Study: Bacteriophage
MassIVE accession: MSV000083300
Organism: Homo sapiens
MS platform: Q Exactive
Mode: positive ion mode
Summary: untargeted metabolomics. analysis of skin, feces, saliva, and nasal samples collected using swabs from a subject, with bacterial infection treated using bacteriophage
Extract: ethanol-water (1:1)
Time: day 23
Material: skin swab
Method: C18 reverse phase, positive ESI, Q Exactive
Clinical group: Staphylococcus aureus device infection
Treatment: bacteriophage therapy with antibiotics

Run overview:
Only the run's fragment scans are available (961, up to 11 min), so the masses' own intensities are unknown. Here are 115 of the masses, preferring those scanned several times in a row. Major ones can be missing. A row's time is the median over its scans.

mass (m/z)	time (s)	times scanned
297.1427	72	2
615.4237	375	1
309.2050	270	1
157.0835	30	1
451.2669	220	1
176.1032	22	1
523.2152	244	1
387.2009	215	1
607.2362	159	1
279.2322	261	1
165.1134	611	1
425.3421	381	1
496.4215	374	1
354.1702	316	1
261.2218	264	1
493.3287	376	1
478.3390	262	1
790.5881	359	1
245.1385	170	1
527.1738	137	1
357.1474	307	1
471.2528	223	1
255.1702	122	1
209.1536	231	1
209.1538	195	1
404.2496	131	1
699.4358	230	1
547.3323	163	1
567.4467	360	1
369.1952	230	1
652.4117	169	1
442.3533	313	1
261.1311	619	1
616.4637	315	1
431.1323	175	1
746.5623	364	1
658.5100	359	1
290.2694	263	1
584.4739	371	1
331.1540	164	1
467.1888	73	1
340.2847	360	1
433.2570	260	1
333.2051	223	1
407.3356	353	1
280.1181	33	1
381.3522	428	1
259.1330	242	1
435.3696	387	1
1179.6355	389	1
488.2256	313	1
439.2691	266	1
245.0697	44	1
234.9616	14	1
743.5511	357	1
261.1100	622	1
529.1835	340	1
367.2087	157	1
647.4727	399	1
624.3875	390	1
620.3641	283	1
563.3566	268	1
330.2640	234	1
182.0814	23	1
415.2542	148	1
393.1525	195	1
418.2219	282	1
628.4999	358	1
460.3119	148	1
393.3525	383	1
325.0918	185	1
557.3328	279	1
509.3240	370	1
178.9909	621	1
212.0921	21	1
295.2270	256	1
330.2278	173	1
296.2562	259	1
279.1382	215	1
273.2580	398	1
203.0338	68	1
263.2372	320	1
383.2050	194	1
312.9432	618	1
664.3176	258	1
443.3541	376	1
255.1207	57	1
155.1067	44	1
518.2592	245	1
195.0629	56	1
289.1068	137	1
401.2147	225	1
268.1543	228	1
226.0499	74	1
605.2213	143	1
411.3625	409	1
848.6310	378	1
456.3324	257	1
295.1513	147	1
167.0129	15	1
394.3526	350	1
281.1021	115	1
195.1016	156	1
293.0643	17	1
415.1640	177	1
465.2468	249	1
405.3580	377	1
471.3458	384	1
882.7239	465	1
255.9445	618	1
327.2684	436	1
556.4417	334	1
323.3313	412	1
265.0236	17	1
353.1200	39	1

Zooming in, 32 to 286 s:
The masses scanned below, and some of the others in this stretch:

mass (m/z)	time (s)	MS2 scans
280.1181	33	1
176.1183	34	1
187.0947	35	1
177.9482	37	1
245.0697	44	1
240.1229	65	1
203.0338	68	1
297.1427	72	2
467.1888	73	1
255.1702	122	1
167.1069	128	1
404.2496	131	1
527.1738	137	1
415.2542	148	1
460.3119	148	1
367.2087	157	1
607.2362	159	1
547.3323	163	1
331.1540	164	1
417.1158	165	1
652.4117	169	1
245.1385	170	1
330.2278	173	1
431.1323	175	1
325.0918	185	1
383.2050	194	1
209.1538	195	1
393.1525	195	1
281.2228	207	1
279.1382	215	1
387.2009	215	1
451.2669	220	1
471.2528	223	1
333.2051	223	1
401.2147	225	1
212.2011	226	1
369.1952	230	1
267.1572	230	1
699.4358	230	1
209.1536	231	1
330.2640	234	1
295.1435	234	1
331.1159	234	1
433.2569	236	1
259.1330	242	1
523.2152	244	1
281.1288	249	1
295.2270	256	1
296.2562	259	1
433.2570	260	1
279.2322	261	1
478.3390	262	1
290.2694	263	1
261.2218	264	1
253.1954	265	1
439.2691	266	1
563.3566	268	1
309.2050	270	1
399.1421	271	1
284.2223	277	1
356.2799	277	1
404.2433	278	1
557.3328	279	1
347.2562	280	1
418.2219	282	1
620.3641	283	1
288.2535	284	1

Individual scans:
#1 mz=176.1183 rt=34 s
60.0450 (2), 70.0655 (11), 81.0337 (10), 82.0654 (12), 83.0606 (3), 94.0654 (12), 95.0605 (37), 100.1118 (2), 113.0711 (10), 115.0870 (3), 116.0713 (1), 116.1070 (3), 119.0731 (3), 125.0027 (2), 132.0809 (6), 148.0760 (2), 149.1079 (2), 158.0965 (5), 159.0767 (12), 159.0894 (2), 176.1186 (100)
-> Likely formula C10H13N3 ([M+H]+, ion C10H14N3+).
Annotated peaks:
- m/z 70.0655 C4H8N+
- m/z 82.0654 C5H8N+ (C5H6N2 lost)
- m/z 83.0606 C4H7N2+ (C6H7N lost)
- m/z 94.0654 C6H8N+ (C4H6N2 lost)
- m/z 95.0605 C5H7N2+ (C5H7N lost)
- m/z 132.0809 C9H10N+ (CH4N2 lost)
- m/z 149.1079 C9H13N2+ (HCN lost)
- m/z 176.1186 C10H14N3+ (precursor)

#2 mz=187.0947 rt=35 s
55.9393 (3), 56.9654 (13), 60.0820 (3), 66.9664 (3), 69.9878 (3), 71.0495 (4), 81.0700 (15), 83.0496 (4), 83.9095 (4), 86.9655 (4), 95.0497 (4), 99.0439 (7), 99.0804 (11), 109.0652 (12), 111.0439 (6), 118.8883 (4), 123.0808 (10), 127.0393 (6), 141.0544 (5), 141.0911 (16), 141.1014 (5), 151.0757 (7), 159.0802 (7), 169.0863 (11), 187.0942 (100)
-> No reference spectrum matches. No confident formula. Low-mass fragments fit 141.0911 C8H13O2+, 141.0544 C7H9O3+, 127.0393 C6H7O3+, 111.0439 C6H7O2+, 99.0804 C6H11O+, 99.0439 C5H7O2+, 81.0700 C6H9+.

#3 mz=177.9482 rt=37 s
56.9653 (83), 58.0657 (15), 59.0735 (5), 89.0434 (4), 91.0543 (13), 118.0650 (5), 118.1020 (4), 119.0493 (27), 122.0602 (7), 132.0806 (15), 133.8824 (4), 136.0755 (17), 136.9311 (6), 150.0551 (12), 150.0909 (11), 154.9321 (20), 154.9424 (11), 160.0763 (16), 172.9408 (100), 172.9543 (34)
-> Likely inorganic or metal-containing ion.

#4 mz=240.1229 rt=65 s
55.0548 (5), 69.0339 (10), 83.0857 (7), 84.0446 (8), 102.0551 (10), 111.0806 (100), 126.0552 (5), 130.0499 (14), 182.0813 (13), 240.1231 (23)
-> Tentative composition C12H18NO4+. Likely class: Carboxylic acids and derivatives.
Annotated peaks:
- m/z 55.0548 C4H7+
- m/z 69.0339 C4H5O+
- m/z 83.0857 C6H11+
- m/z 84.0446 C4H6NO+
- m/z 102.0551 C4H8NO2+
- m/z 111.0806 C7H11O+
- m/z 126.0552 C6H8NO2+
- m/z 130.0499 C5H8NO3+
- m/z 182.0813 C9H12NO3+ (C3H6O lost)
- m/z 240.1231 C12H18NO4+ (precursor)
Chance of each structure for C12H19NO5 [M+H-H2O]+:
- 2-[[(E)-hept-2-enoyl]amino]pentanedioic acid, CCCCC=CC(=O)NC(CCC(=O)O)C(=O)O (0.27)
- 2-(3-methylhex-2-enoylamino)pentanedioic acid, CCCC(C)=CC(=O)NC(CCC(=O)O)C(=O)O (in silico) (0.03)
- something else (0.70)

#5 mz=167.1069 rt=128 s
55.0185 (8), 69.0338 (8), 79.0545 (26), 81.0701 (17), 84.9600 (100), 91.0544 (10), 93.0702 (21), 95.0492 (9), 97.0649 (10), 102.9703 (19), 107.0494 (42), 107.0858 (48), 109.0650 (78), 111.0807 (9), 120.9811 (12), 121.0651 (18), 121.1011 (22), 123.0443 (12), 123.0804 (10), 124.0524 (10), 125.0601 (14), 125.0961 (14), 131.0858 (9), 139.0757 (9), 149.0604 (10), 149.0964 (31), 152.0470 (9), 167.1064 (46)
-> Composition C10H15O2+; not identified further.
Annotated peaks:
- m/z 55.0185 C3H3O+
- m/z 69.0338 C4H5O+ (C6H10O lost)
- m/z 79.0545 C6H7+ (C4H8O2 lost)
- m/z 81.0701 C6H9+ (C4H6O2 lost)
- m/z 91.0544 C7H7+ (C3H8O2 lost)
- m/z 93.0702 C7H9+ (C3H6O2 lost)
- m/z 95.0492 C6H7O+ (C4H8O lost)
- m/z 97.0649 C6H9O+ (C4H6O lost)
- m/z 107.0494 C7H7O+ (C3H8O lost)
- m/z 107.0858 C8H11+ (C2H4O2 lost)
- m/z 109.0650 C7H9O+ (C3H6O lost)
- m/z 111.0807 C7H11O+ (C3H4O lost)
- m/z 121.0651 C8H9O+ (C2H6O lost)
- m/z 121.1011 C9H13+ (CH2O2 lost)
- m/z 123.0443 C7H7O2+ (C3H8 lost)
- m/z 123.0804 C8H11O+ (C2H4O lost)
- m/z 125.0601 C7H9O2+ (C3H6 lost)
- m/z 125.0961 C8H13O+ (C2H2O lost)
- m/z 131.0858 C10H11+ (2 H2O lost)
- m/z 139.0757 C8H11O2+ (C2H4 lost)
- m/z 149.0964 C10H13O+ (H2O lost)
- m/z 167.1064 C10H15O2+ (precursor)

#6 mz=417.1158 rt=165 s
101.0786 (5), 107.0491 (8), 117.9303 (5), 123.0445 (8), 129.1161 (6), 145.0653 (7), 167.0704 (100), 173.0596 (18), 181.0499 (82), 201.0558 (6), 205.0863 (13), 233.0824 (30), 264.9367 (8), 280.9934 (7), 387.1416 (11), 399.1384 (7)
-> Likely formula C19H22O9 ([M+Na]+, ion C19H22NaO9+).
Annotated peaks:
- m/z 107.0491 C7H7O+
- m/z 123.0445 C7H7O2+
- m/z 145.0653 C10H9O+
- m/z 167.0704 C9H11O3+
- m/z 173.0596 C11H9O2+
- m/z 181.0499 C9H9O4+
- m/z 201.0558 C12H9O3+
- m/z 205.0863 C12H13O3+
Chance of each structure for C19H22O9 [M+Na]+:
- COc1cc(C(O)C(CO)Oc2c(OC)cc(C(=O)O)cc2OC)ccc1O (0.34)
- something else (0.66)

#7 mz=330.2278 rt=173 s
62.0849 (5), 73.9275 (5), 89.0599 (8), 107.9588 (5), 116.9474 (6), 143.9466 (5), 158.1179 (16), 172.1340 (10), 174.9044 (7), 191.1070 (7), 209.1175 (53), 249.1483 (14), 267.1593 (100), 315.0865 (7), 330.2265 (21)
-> [M+NH4]+ of C17H28O5, probably Arteether, CCOC1OC2OC3(C)CCC4C(C)CCC(C1C)C24OO3. Likely class: Prenol lipids.
Annotated peaks:
- m/z 158.1179 C8H16NO2+
- m/z 172.1340 C9H18NO2+
- m/z 249.1483 C15H21O3+
- m/z 267.1593 C15H23O4+
- m/z 330.2265 C17H32NO5+ (precursor)
Chance of each structure for C17H28O5 [M+NH4]+:
- Arteether, CCOC1OC2OC3(C)CCC4C(C)CCC(C1C)C24OO3 (0.84)
- something else (0.16)

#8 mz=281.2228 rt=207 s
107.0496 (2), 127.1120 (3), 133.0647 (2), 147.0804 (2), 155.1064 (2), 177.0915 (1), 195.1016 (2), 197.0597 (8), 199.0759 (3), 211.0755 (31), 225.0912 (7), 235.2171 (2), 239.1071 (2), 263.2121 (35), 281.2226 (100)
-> Likely formula C16H28N2O2 ([M+H]+, ion C16H29N2O2+).

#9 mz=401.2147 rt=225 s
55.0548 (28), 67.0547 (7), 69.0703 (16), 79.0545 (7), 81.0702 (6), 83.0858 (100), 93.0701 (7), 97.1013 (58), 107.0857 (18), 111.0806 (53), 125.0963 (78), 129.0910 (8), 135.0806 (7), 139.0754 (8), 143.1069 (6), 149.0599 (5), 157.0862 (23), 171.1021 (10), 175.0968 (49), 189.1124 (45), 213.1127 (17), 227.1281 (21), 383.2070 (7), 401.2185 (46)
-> Tentative composition C16H29N6O6+. The call may need more than this one scan.
Annotated peaks:
- m/z 55.0548 C4H7+
- m/z 67.0547 C5H7+
- m/z 69.0703 C5H9+
- m/z 79.0545 C6H7+
- m/z 81.0702 C6H9+
- m/z 83.0858 C6H11+
- m/z 93.0701 C7H9+
- m/z 97.1013 C7H13+
- m/z 107.0857 C8H11+
- m/z 111.0806 C7H11O+
- m/z 125.0963 C8H13O+
- m/z 129.0910 C7H13O2+
- m/z 135.0806 C9H11O+
- m/z 139.0754 C8H11O2+
- m/z 143.1069 C8H15O2+
- m/z 149.0599 C9H9O2+
- m/z 157.0862 C8H13O3+
- m/z 171.1021 C9H15O3+
- m/z 175.0968 C8H15O4+
- m/z 189.1124 C9H17O4+
- m/z 213.1127 C11H17O4+
- m/z 227.1281 C12H19O4+
- m/z 401.2185 C16H29N6O6+ (precursor)

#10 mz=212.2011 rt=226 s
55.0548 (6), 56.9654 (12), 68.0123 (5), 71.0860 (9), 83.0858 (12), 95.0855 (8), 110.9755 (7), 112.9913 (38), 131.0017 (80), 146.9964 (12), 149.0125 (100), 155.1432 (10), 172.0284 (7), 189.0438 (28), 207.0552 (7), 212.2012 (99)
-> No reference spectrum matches. No confident formula. Low-mass fragments fit 155.1432 C10H19O+, 95.0855 C7H11+, 83.0858 C6H11+, 71.0860 C5H11+, 55.0548 C4H7+.

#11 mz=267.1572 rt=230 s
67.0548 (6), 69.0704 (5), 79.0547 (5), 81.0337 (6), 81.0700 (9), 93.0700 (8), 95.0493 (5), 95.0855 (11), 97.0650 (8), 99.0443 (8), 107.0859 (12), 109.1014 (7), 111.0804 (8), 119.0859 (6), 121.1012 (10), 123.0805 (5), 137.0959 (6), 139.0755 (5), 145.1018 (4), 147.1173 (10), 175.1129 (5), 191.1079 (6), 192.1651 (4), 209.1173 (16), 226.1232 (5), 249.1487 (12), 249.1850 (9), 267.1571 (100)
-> Tentative composition C13H24NaO4+. The call may need more than this one scan.
Annotated peaks:
- m/z 67.0548 C5H7+
- m/z 69.0704 C5H9+
- m/z 79.0547 C6H7+
- m/z 81.0337 C5H5O+
- m/z 81.0700 C6H9+
- m/z 93.0700 C7H9+
- m/z 95.0493 C6H7O+
- m/z 95.0855 C7H11+
- m/z 97.0650 C6H9O+
- m/z 99.0443 C5H7O2+
- m/z 107.0859 C8H11+
- m/z 109.1014 C8H13+
- m/z 111.0804 C7H11O+
- m/z 119.0859 C9H11+
- m/z 121.1012 C9H13+
- m/z 123.0805 C8H11O+
- m/z 137.0959 C9H13O+
- m/z 139.0755 C8H11O2+
- m/z 145.1018 C11H13+
- m/z 147.1173 C11H15+
- m/z 175.1129 C12H15O+
- m/z 267.1571 C13H24NaO4+ (precursor)
Chance of each structure for C13H24O4 [M+Na]+:
- Brassylic acid, O=C(O)CCCCCCCCCCCC(=O)O (0.23)
- CC(C)C(O)C1(C)CCC(C(=O)O)C(C)(C)O1 (0.03)
- something else (0.74)

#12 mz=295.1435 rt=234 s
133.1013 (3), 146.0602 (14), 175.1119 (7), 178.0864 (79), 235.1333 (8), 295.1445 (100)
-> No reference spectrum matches. Ranked ion formulas (unconfirmed): C18H19N2O2+ 0.11.

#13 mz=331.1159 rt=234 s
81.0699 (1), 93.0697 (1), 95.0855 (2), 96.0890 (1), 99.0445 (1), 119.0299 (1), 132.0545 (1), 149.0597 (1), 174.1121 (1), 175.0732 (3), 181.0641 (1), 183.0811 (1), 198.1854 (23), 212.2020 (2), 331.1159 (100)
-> Composition C16H20NaO6+; not identified further. Another ion of the same compound would help confirm this.

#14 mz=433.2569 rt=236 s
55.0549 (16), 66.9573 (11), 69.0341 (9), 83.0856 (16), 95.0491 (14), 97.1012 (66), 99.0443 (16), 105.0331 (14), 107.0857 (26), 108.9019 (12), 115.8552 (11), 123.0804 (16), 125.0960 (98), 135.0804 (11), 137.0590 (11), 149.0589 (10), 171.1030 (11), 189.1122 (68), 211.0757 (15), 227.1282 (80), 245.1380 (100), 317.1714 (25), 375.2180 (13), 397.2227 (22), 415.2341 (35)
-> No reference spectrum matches. Ranked ion formulas (unconfirmed): C23H38NaO6+ 0.10. Low-mass fragments fit 135.0804 C9H11O+, 125.0960 C8H13O+, 123.0804 C8H11O+, 107.0857 C8H11+, 99.0443 C5H7O2+, 97.1012 C7H13+, 95.0491 C6H7O+, 83.0856 C6H11+, 69.0341 C4H5O+.

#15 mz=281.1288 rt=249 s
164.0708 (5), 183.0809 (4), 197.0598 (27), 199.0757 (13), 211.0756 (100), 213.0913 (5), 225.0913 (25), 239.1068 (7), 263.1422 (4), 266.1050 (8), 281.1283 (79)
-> Likely formula C17H16N2O2 ([M+H]+, ion C17H17N2O2+).
Annotated peaks:
- m/z 164.0708 C9H10NO2+
- m/z 183.0809 C13H11O+ (C4H6N2O lost)
- m/z 197.0598 C13H9O2+ (C4H8N2 lost)
- m/z 199.0757 C13H11O2+ (C4H6N2 lost)
- m/z 211.0756 C14H11O2+ (C3H6N2 lost)
- m/z 213.0913 C14H13O2+ (C3H4N2 lost)
- m/z 225.0913 C15H13O2+ (C2H4N2 lost)
- m/z 239.1068 C16H15O2+ (CH2N2 lost)
- m/z 281.1283 C17H17N2O2+ (precursor)

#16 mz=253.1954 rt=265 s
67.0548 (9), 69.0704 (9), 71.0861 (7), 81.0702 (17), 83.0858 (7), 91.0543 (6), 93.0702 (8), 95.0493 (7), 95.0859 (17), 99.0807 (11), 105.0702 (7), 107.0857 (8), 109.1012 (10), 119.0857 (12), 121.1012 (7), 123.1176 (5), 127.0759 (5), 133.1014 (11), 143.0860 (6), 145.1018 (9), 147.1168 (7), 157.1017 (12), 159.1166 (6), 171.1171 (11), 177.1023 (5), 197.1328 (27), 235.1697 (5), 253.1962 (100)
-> Tentative composition C19H25+.
Annotated peaks:
- m/z 67.0548 C5H7+
- m/z 69.0704 C5H9+
- m/z 71.0861 C5H11+
- m/z 81.0702 C6H9+
- m/z 83.0858 C6H11+
- m/z 91.0543 C7H7+
- m/z 93.0702 C7H9+
- m/z 95.0859 C7H11+
- m/z 105.0702 C8H9+
- m/z 107.0857 C8H11+
- m/z 109.1012 C8H13+
- m/z 119.0857 C9H11+
- m/z 121.1012 C9H13+
- m/z 123.1176 C9H15+
- m/z 133.1014 C10H13+
- m/z 143.0860 C11H11+
- m/z 145.1018 C11H13+
- m/z 147.1168 C11H15+
- m/z 157.1017 C12H13+ (C7H12 lost)
- m/z 159.1166 C12H15+ (C7H10 lost)
- m/z 171.1171 C13H15+ (C6H10 lost)
- m/z 197.1328 C15H17+ (C4H8 lost)
- m/z 253.1962 C19H25+ (precursor)

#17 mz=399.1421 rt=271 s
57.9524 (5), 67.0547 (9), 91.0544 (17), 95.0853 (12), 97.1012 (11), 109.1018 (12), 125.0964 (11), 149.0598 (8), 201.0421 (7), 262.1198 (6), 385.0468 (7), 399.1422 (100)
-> Tentative composition C20H24NaO7+. A better scan would help confirm this.
Annotated peaks:
- m/z 67.0547 C5H7+
- m/z 91.0544 C7H7+
- m/z 95.0853 C7H11+
- m/z 97.1012 C7H13+
- m/z 109.1018 C8H13+
- m/z 125.0964 C8H13O+
- m/z 149.0598 C9H9O2+
- m/z 262.1198 C15H18O4+•
- m/z 399.1422 C20H24NaO7+ (precursor)
Chance of each structure for C20H24O7 [M+Na]+:
- Tripdiolide, CC(C)C12OC1C1OC13C1(C)CC(O)C4=C(COC4=O)C1CC1OC13C2O (0.08)
- Triptolidenol, CC(C)(O)C12OC1C1OC13C1(C)CCC4=C(COC4=O)C1CC1OC13C2O (0.03)
- something else (0.89)

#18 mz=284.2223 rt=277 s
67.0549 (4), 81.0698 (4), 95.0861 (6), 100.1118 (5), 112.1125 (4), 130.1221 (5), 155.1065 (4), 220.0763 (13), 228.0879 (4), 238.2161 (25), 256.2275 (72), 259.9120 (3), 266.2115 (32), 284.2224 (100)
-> Composition C16H30NO3+; not identified further.
Annotated peaks:
- m/z 67.0549 C5H7+
- m/z 81.0698 C6H9+
- m/z 95.0861 C7H11+
- m/z 100.1118 C6H14N+
- m/z 112.1125 C7H14N+
- m/z 130.1221 C7H16NO+
- m/z 155.1065 C9H15O2+
- m/z 238.2161 C15H28NO+ (CH2O2 lost)
- m/z 256.2275 C15H30NO2+ (CO lost)
- m/z 266.2115 C16H28NO2+ (H2O lost)
- m/z 284.2224 C16H30NO3+ (precursor)

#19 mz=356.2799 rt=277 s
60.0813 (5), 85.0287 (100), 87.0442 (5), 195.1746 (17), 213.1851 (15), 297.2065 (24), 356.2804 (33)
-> Fragments are those of a acylcarnitine. Mass fits CAR 13:1, C20H37NO4, as [M+H]+.
Annotated peaks:
- m/z 60.0813 C3H10N+
- m/z 85.0287 C4H5O2+
- m/z 87.0442 C4H7O2+
- m/z 195.1746 C13H23O+
- m/z 213.1851 C13H25O2+
- m/z 297.2065 C17H29O4+ (C3H9N lost)
- m/z 356.2804 C20H38NO4+ (precursor)

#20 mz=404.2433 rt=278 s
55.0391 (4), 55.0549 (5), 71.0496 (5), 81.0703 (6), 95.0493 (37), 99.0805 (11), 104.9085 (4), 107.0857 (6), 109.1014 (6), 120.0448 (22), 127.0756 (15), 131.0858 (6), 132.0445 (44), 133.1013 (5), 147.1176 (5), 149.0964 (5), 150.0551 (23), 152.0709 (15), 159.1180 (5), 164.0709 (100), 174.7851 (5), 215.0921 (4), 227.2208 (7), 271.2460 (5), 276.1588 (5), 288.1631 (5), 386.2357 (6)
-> Likely formula C23H33NO5 ([M+H]+, ion C23H34NO5+).
Annotated peaks:
- m/z 55.0549 C4H7+
- m/z 71.0496 C4H7O+
- m/z 81.0703 C6H9+
- m/z 95.0493 C6H7O+
- m/z 99.0805 C6H11O+
- m/z 107.0857 C8H11+
- m/z 109.1014 C8H13+
- m/z 120.0448 C7H6NO+
- m/z 127.0756 C7H11O2+
- m/z 131.0858 C10H11+
- m/z 132.0445 C8H6NO+
- m/z 133.1013 C10H13+
- m/z 147.1176 C11H15+
- m/z 149.0964 C10H13O+
- m/z 150.0551 C8H8NO2+
- m/z 152.0709 C8H10NO2+
- m/z 159.1180 C12H15+
- m/z 164.0709 C9H10NO2+
- m/z 215.0921 C10H15O5+
- m/z 276.1588 C16H22NO3+

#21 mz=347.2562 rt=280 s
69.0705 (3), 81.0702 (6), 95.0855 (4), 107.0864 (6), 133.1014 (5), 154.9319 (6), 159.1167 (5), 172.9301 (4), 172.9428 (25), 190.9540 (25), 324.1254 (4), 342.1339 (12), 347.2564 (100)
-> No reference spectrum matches. No confident formula. Low-mass fragments fit 159.1167 C12H15+, 133.1014 C10H13+, 95.0855 C7H11+, 81.0702 C6H9+, 69.0705 C5H9+.

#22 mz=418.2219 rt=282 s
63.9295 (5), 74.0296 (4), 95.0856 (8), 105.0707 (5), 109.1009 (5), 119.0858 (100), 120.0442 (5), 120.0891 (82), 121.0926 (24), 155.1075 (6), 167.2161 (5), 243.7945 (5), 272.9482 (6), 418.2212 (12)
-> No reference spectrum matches. No confident formula. Low-mass fragments fit 119.0858 C9H11+, 95.0856 C7H11+.

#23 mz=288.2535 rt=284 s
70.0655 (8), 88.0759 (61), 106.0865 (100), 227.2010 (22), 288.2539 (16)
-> Lauryl diethanolamide, C16H33NO3, [M+H]+, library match (level 2). SMILES CCCCCCCCCCCC(=O)N(CCO)CCO Branching and double-bond position are not determined by this spectrum. (Lipids and lipid-like molecules > Fatty Acyls).
Annotated peaks:
- m/z 70.0655 C4H8N+
- m/z 88.0759 C4H10NO+
- m/z 106.0865 C4H12NO2+
- m/z 227.2010 C14H27O2+ (C2H7NO lost)
- m/z 288.2539 C16H34NO3+ (precursor)

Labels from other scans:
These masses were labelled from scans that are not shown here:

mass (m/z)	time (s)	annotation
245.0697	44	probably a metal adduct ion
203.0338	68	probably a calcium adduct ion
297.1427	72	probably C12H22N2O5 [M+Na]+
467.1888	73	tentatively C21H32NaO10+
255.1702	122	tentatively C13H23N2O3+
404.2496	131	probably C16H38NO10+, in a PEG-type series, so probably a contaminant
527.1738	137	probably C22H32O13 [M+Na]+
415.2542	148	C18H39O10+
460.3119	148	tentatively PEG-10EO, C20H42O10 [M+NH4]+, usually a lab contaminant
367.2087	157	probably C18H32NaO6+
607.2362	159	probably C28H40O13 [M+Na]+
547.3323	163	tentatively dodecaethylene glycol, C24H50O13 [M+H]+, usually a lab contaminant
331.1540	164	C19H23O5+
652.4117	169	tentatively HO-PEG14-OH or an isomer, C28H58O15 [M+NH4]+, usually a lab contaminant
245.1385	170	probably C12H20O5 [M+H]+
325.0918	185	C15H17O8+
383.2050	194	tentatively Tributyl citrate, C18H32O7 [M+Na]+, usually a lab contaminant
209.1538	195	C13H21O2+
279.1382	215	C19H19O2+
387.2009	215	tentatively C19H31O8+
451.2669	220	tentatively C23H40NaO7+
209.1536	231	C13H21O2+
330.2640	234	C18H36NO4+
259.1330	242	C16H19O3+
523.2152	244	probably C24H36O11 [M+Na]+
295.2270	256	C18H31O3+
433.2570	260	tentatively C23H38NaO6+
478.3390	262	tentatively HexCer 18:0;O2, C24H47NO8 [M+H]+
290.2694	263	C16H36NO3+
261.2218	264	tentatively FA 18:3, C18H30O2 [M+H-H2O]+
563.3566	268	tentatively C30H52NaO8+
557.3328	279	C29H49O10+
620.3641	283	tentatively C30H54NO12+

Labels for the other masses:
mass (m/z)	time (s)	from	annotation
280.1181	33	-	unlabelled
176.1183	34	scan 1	probably C10H13N3 [M+H]+
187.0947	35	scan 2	unlabelled
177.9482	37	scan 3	probably an inorganic or metal-containing ion
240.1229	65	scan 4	tentatively C12H18NO4+
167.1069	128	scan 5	C10H15O2+
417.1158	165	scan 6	probably C19H22O9 [M+Na]+
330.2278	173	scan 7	likely Arteether, C17H28O5 [M+NH4]+
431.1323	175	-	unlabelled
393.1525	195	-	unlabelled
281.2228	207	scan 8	probably C16H28N2O2 [M+H]+
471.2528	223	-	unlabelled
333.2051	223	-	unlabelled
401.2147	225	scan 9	tentatively C16H29N6O6+
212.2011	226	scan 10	unlabelled
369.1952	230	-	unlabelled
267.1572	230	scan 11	tentatively C13H24NaO4+
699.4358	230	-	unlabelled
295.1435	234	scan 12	unlabelled
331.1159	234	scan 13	probably C16H20NaO6+
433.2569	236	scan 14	unlabelled
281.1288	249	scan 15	probably C17H16N2O2 [M+H]+
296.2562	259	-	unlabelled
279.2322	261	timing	probably [M+H]+ of the molecule that gives 261.2218 (tentatively FA 18:3)
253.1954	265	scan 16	tentatively C19H25+
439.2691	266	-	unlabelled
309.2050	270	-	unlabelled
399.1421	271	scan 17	tentatively C20H24NaO7+
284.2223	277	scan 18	C16H30NO3+
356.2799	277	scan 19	CAR 13:1, C20H37NO4 [M+H]+
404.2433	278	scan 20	probably C23H33NO5 [M+H]+
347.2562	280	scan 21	unlabelled
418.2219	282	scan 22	unlabelled
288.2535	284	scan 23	putatively Lauryl diethanolamide or an isomer, C16H33NO3 [M+H]+, usually a lab contaminant

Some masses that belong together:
- At 264 s, 2 masses probably come from one molecule, tentatively FA 18:3 (C18H30O2): 261.2218 [M+H-H2O]+ and 279.2322 [M+H]+.